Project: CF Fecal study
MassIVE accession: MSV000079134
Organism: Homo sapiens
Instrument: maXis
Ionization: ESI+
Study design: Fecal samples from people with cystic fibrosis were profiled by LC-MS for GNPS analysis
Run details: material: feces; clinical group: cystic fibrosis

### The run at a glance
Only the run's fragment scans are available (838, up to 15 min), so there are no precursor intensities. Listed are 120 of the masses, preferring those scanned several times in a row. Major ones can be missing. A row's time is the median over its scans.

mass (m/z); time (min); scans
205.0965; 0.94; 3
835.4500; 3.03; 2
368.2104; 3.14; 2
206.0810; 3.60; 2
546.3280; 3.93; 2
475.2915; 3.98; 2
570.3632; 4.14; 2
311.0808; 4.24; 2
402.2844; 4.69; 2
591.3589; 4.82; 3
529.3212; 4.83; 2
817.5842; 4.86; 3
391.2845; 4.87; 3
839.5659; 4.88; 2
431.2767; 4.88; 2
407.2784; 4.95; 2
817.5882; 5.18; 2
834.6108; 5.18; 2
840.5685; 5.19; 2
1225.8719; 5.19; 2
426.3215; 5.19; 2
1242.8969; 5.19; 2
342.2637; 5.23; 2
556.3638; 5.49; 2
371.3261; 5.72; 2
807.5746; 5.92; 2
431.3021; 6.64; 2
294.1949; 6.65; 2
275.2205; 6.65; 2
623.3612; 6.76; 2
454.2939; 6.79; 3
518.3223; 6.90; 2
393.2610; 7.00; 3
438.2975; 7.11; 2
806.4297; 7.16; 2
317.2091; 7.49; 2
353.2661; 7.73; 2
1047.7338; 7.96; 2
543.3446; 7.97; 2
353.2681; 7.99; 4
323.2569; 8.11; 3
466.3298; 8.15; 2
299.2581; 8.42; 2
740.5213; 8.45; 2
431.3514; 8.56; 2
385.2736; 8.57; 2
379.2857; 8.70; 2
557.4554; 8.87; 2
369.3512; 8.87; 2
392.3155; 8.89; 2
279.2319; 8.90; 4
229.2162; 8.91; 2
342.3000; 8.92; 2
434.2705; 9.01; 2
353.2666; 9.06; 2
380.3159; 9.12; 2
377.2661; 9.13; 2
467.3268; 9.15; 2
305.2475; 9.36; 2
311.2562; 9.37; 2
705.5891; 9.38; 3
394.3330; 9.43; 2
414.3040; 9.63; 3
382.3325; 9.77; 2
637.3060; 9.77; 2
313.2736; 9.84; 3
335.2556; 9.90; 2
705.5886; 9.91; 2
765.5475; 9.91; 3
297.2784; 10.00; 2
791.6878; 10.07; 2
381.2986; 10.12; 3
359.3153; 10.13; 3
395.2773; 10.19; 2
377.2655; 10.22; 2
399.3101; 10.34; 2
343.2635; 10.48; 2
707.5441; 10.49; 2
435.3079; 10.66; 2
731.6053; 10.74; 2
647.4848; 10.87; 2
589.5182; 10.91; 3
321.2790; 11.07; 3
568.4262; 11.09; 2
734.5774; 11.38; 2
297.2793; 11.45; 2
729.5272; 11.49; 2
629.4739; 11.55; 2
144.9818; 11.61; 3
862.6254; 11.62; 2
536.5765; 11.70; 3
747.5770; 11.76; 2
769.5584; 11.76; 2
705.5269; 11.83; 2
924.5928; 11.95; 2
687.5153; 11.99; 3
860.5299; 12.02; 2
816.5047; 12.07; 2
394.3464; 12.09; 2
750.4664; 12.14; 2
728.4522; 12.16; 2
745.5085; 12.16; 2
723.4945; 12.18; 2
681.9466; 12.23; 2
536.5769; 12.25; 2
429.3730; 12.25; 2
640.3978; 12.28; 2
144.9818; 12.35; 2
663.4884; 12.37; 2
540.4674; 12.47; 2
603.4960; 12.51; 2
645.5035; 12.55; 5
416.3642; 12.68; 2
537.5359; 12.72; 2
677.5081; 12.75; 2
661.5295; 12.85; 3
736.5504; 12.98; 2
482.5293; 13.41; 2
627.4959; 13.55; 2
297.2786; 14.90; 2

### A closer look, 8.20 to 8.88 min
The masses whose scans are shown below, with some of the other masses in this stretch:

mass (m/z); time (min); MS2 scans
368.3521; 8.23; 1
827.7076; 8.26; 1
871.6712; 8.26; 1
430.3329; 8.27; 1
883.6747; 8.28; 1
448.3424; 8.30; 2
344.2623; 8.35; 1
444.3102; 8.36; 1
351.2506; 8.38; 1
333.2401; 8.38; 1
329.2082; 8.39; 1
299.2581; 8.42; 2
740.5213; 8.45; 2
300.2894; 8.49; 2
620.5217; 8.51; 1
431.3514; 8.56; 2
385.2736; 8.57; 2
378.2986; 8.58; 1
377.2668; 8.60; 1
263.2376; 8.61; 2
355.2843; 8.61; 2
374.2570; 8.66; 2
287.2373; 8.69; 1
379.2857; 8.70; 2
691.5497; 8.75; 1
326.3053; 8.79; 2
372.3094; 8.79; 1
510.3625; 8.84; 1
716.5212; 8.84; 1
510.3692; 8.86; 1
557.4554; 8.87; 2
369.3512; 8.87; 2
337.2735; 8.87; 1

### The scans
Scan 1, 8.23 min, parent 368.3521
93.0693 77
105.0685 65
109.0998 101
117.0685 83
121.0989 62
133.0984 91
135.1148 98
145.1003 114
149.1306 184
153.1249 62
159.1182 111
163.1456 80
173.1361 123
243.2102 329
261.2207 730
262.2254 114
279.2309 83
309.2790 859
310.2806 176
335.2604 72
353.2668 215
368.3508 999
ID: A weak lead: FA 18:1 ester of choline, C23H46NO2, [M]+.

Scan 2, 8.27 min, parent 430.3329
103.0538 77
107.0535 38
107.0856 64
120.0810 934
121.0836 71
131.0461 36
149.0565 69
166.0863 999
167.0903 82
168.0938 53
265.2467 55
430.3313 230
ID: Composition C27H44NO3+; not identified further. Confidence 1.00.
Annotated peaks: 430.3313 = C27H44NO3+ (precursor); 166.0863 = C9H12NO2+; 120.0810 = C8H10N+; 107.0856 = C8H11+; 103.0538 = C8H7+

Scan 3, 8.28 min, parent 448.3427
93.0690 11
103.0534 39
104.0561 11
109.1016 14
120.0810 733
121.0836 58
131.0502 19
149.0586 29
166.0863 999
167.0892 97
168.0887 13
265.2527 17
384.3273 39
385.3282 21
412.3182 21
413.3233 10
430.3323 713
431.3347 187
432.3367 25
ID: Composition C27H46NO4+; not identified further. Confidence 1.00. Class: Carboxylic acids and derivatives.
Annotated peaks: 430.3323 = C27H44NO3+ (H2O lost); 166.0863 = C9H12NO2+; 120.0810 = C8H10N+

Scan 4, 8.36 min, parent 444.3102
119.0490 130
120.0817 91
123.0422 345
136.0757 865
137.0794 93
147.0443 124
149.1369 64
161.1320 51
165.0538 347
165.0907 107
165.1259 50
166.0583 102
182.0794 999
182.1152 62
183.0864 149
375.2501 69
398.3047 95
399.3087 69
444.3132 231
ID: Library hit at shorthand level: FA 18:2 amide of tyrosine | C27H41NO4 | [M+H]+. The chain is known only by its carbons and double bonds.
Annotated peaks: 444.3132 = C27H42NO4+ (precursor); 165.0538 = C9H9O3+; 147.0443 = C9H7O2+; 136.0757 = C8H10NO+; 119.0490 = C8H7O+

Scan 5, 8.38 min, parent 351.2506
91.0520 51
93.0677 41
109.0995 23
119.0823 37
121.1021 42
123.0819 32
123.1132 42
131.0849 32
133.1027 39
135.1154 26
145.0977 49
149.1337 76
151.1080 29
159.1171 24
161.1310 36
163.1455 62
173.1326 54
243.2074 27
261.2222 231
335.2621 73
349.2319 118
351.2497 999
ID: A weak lead: MG 16:1, C19H36O4, [M+Na]+. This ion alone may not settle the call. Confidence 0.64.
Annotated peaks: 351.2497 = C19H36NaO4+ (precursor); 261.2222 = C18H29O+; 173.1326 = C13H17+; 159.1171 = C12H15+; 151.1080 = C8H16NaO+; 131.0849 = C10H11+

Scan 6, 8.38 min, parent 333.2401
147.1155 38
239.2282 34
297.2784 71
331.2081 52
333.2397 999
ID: Tentative composition C19H34NaO3+. This ion alone may not settle the call.

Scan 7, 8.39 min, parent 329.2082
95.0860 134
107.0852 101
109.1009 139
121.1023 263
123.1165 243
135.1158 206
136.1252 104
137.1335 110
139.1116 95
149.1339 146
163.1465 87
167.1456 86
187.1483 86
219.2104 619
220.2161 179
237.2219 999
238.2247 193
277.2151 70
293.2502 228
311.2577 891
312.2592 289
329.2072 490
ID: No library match. No formula scored well. Small ions: 135.1158 C10H15+, 123.1165 C9H15+, 109.1009 C8H13+, 107.0852 C8H11+, 95.0860 C7H11+.

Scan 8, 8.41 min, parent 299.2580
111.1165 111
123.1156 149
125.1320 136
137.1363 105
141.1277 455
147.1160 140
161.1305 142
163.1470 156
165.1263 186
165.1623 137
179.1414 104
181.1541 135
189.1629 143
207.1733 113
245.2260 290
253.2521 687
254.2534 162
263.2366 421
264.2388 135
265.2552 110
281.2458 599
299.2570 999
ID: C18H35O3+; most likely C18H34O3 as [M+H]+. No structure assigned. Confidence 0.85.
Annotated peaks: 299.2570 = C18H35O3+ (precursor); 281.2458 = C18H33O2+ (H2O lost); 263.2366 = C18H31O+ (2 H2O lost); 253.2521 = C17H33O+ (CH2O2 lost); 245.2260 = C18H29+ (3 H2O lost); 163.1470 = C12H19+; 147.1160 = C11H15+; 141.1277 = C9H17O+; 125.1320 = C9H17+; 123.1156 = C9H15+; 111.1165 = C8H15+
Possible structures for C18H34O3 [M+H]+ (probability): 0.22 10-Oxooctadecanoic acid, CCCCCCCCC(=O)CCCCCCCCC(=O)O; 0.05 FA 18:1+1O, CCCCCCCCC1OC1CCCCCCCC(=O)O; 0.73 other

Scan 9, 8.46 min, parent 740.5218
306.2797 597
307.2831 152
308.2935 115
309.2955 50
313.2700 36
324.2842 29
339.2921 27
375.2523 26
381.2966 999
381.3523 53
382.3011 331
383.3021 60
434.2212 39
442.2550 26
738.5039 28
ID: Tentative composition C41H75NO8P+.

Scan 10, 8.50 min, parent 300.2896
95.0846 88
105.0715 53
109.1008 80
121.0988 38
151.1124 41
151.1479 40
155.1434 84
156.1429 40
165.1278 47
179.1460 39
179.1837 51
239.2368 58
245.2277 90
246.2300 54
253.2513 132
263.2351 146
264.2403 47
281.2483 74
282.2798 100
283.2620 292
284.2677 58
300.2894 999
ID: [M+H]+ of C18H37NO2; a weak lead is Palmitoylethanolamide, CCCCCCCCCCCCCCCC(=O)NCCO or something close to it. Confidence 0.57.
Annotated peaks: 300.2894 = C18H38NO2+ (precursor); 283.2620 = C18H35O2+ (NH3 lost); 282.2798 = C18H36NO+ (H2O lost); 253.2513 = C17H33O+ (CH5NO lost); 239.2368 = C16H31O+ (C2H7NO lost); 165.1278 = C11H17O+; 155.1434 = C10H19O+; 151.1479 = C11H19+; 151.1124 = C10H15O+; 109.1008 = C8H13+; 95.0846 = C7H11+
Possible structures for C18H37NO2 [M+H]+ (probability): 0.38 Palmitoylethanolamide, CCCCCCCCCCCCCCCC(=O)NCCO; 0.62 other

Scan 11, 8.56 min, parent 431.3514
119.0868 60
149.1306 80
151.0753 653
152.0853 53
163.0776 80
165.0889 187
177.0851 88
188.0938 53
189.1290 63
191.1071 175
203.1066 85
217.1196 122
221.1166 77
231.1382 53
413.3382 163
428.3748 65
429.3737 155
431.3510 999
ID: C28H47O3+; most likely C28H46O3 as [M+H]+. No structure assigned. Confidence 0.79. Class: Prenol lipids. A better scan would help confirm this.
Annotated peaks: 431.3510 = C28H47O3+ (precursor); 413.3382 = C28H45O2+ (H2O lost); 231.1382 = C15H19O2+; 221.1166 = C13H17O3+; 203.1066 = C13H15O2+; 191.1071 = C12H15O2+; 151.0753 = C9H11O2+
Possible structures for C28H46O3 [M+H]+ (probability): 0.07 Cc1c(O)cc2c(c1C)OC(C)(C(=O)CCC(C)CCCC(C)CCCC(C)C)CC2 (in silico); 0.04 Cc1c(O)cc2c(c1C)OC(C)(CCCC(C)CCCC(C)CCCC(C)C)CC2=O; 0.89 other

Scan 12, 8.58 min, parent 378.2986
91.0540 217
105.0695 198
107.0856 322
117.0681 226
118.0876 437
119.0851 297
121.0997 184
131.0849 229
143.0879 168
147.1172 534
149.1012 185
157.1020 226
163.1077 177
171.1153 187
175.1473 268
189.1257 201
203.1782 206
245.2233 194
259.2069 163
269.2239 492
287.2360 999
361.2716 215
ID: Tentative composition C23H40NO3+. Confidence 0.84.
Annotated peaks: 361.2716 = C23H37O3+ (NH3 lost); 287.2360 = C20H31O+ (C3H9NO2 lost); 203.1782 = C15H23+; 175.1473 = C13H19+; 147.1172 = C11H15+; 131.0849 = C10H11+; 119.0851 = C9H11+; 107.0856 = C8H11+; 105.0695 = C8H9+; 91.0540 = C7H7+

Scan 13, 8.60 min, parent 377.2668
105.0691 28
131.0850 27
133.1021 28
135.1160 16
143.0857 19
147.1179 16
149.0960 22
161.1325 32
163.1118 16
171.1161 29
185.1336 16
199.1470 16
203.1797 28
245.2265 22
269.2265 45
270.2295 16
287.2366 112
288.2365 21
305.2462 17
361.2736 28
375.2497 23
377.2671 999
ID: [M+Na]+ of MG 18:2, C21H38O4. This ion alone may not settle the call. Confidence 0.91.
Annotated peaks: 377.2671 = C21H38NaO4+ (precursor); 287.2366 = C20H31O+; 269.2265 = C20H29+; 245.2265 = C18H29+; 203.1797 = C15H23+; 199.1470 = C15H19+; 171.1161 = C13H15+; 163.1118 = C11H15O+; 161.1325 = C12H17+; 149.0960 = C10H13O+; 143.0857 = C11H11+; 135.1160 = C10H15+; 131.0850 = C10H11+; 105.0691 = C8H9+

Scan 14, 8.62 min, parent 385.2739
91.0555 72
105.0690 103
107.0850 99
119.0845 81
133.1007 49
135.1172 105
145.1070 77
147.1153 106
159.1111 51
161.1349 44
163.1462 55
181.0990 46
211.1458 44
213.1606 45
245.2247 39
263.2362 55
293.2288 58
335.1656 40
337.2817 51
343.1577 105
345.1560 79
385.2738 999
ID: Tentative composition C25H37O3+. A better scan would help confirm this.

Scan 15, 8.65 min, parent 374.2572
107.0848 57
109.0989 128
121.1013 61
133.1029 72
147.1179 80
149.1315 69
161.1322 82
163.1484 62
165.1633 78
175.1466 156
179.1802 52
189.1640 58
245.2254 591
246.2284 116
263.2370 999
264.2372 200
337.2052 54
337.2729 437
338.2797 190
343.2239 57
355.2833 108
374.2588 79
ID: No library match. No formula scored well. Precursor loses HCl to 338.2797. Small ions: 165.1633 C12H21+, 163.1484 C12H19+, 161.1322 C12H17+, 149.1315 C11H17+, 121.1013 C9H13+, 107.0848 C8H11+.

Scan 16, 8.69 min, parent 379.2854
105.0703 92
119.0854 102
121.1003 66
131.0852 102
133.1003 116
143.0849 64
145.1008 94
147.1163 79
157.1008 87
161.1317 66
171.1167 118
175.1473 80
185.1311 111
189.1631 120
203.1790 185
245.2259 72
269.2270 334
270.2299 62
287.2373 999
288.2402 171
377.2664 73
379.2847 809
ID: C23H39O4+; most likely C23H38O4 as [M+H]+. No structure assigned. Confidence 0.99.
Annotated peaks: 379.2847 = C23H39O4+ (precursor); 287.2373 = C20H31O+ (C3H8O3 lost); 269.2270 = C20H29+; 245.2259 = C18H29+; 203.1790 = C15H23+; 189.1631 = C14H21+; 185.1311 = C14H17+; 175.1473 = C13H19+; 171.1167 = C13H15+; 161.1317 = C12H17+; 157.1008 = C12H13+; 147.1163 = C11H15+; 145.1008 = C11H13+; 143.0849 = C11H11+; 133.1003 = C10H13+; 131.0852 = C10H11+; 121.1003 = C9H13+; 119.0854 = C9H11+; 105.0703 = C8H9+

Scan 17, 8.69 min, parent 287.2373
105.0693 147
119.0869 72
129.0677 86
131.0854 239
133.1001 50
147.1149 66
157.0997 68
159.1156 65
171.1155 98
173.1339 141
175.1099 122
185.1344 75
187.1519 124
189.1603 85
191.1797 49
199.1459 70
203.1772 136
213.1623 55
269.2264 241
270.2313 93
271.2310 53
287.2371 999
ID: Composition C20H31O+; not identified further. May be an in-source fragment.

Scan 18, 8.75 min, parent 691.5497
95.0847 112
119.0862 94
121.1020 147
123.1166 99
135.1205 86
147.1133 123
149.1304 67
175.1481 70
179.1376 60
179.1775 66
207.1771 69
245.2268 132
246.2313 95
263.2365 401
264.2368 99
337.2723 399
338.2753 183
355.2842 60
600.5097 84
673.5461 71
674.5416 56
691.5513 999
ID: C42H75O7+; most likely C42H74O7 as [M+H]+. No structure assigned. Confidence 0.76.
Annotated peaks: 691.5513 = C42H75O7+ (precursor); 600.5097 = C39H68O4+•; 355.2842 = C21H39O4+; 337.2723 = C21H37O3+; 263.2365 = C18H31O+; 245.2268 = C18H29+; 175.1481 = C13H19+; 123.1166 = C9H15+; 121.1020 = C9H13+; 119.0862 = C9H11+; 95.0847 = C7H11+
Possible structures for C42H74O7 [M+H]+ (probability): 0.06 CCCCCC=CCC=CCCCCCCCC(=O)OCC(CO)OC(CO)COC(=O)CCCCCCCC=CCC=CCCCCC; 0.94 other

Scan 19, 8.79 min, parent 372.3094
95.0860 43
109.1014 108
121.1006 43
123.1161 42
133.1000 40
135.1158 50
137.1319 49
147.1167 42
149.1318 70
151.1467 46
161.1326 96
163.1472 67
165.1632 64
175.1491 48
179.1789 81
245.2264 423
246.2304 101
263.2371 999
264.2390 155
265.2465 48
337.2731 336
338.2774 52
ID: C21H42NO4+; most likely C21H38O4 as [M+NH4]+. No structure assigned. Confidence 0.95.
Annotated peaks: 337.2731 = C21H37O3+ (H2O + NH3 lost); 263.2371 = C18H31O+; 245.2264 = C18H29+; 179.1789 = C13H23+; 165.1632 = C12H21+; 163.1472 = C12H19+; 161.1326 = C12H17+; 149.1318 = C11H17+; 147.1167 = C11H15+; 137.1319 = C10H17+; 135.1158 = C10H15+; 133.1000 = C10H13+; 123.1161 = C9H15+; 121.1006 = C9H13+; 109.1014 = C8H13+; 95.0860 = C7H11+

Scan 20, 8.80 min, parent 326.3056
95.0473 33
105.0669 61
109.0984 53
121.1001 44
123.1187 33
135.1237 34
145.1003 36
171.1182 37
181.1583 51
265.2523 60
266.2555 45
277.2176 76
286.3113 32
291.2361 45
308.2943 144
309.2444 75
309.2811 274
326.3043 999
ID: C20H40NO2+; most likely C20H39NO2 as [M+H]+. No structure assigned.

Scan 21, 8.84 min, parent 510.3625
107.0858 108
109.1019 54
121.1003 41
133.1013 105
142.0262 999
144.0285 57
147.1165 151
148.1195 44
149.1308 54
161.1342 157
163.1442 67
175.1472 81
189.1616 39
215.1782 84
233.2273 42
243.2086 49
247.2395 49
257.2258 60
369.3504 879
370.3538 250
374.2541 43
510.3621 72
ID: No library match. No formula scored well. Small ions: 147.1165 C11H15+, 133.1013 C10H13+, 109.1019 C8H13+, 107.0858 C8H11+.

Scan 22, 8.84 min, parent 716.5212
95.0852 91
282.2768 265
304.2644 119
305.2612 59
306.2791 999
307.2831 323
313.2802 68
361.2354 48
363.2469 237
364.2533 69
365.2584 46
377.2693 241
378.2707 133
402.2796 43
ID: [M+H]+ of C39H74NO8P; a weak lead is LNAPE 16:0/N-18:2, CCCCCC=CCC=CCCCCCCCC(=O)NCCOP(=O)(O)OCC(O)COC(=O)CCCCCCCCCCCCCCC or something close to it. Confidence 0.64. Class: Glycerophospholipids. A better scan would help confirm this.
Annotated peaks: 377.2693 = C23H37O4+; 361.2354 = C22H33O4+; 306.2791 = C20H36NO+; 304.2644 = C20H34NO+; 282.2768 = C18H36NO+; 95.0852 = C7H11+

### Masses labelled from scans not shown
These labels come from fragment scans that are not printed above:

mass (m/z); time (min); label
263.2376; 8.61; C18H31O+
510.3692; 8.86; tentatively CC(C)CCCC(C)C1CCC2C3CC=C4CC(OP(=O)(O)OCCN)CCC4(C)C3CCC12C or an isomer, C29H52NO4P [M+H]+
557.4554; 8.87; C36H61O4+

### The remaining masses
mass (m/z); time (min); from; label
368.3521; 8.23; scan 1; tentatively FA 18:1 ester of choline, C23H46NO2 [M]+
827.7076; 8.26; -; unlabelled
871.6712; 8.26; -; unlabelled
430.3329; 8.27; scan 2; C27H44NO3+
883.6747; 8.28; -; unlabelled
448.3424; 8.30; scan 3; C27H46NO4+
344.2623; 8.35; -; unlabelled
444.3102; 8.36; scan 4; putatively FA 18:2 amide of tyrosine, C27H41NO4 [M+H]+
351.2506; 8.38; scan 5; tentatively MG 16:1, C19H36O4 [M+Na]+
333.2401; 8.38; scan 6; tentatively C19H34NaO3+
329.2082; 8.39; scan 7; unlabelled
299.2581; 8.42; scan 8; probably C18H34O3 [M+H]+
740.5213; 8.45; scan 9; tentatively C41H75NO8P+
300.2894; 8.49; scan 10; tentatively Palmitoylethanolamide or an isomer, C18H37NO2 [M+H]+
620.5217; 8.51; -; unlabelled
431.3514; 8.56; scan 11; probably C28H46O3 [M+H]+
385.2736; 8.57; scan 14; tentatively C25H37O3+
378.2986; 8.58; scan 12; tentatively C23H40NO3+
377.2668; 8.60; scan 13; likely MG 18:2, C21H38O4 [M+Na]+
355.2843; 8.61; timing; probably [M+H]+ of the molecule that gives 377.2668 (likely MG 18:2)
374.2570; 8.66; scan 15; unlabelled
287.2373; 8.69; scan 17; probably C20H31O+
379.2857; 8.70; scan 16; probably C23H38O4 [M+H]+
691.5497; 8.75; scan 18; probably C42H74O7 [M+H]+
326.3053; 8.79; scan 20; probably C20H39NO2 [M+H]+
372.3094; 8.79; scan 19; probably C21H38O4 [M+NH4]+
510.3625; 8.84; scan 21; unlabelled
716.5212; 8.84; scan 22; tentatively LNAPE 16:0/N-18:2 or an isomer, C39H74NO8P [M+H]+
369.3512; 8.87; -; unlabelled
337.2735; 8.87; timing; probably [M+H-H2O]+ of the molecule that gives 372.3094 (C21H38O4)

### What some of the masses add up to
- At 8.60 min, 2 masses probably come from one molecule, likely MG 18:2 (C21H38O4): 377.2668 [M+Na]+ and 355.2843 [M+H]+.
- At 8.79 min, 2 masses probably come from one molecule, C21H38O4: 372.3094 [M+NH4]+ and 337.2735 [M+H-H2O]+.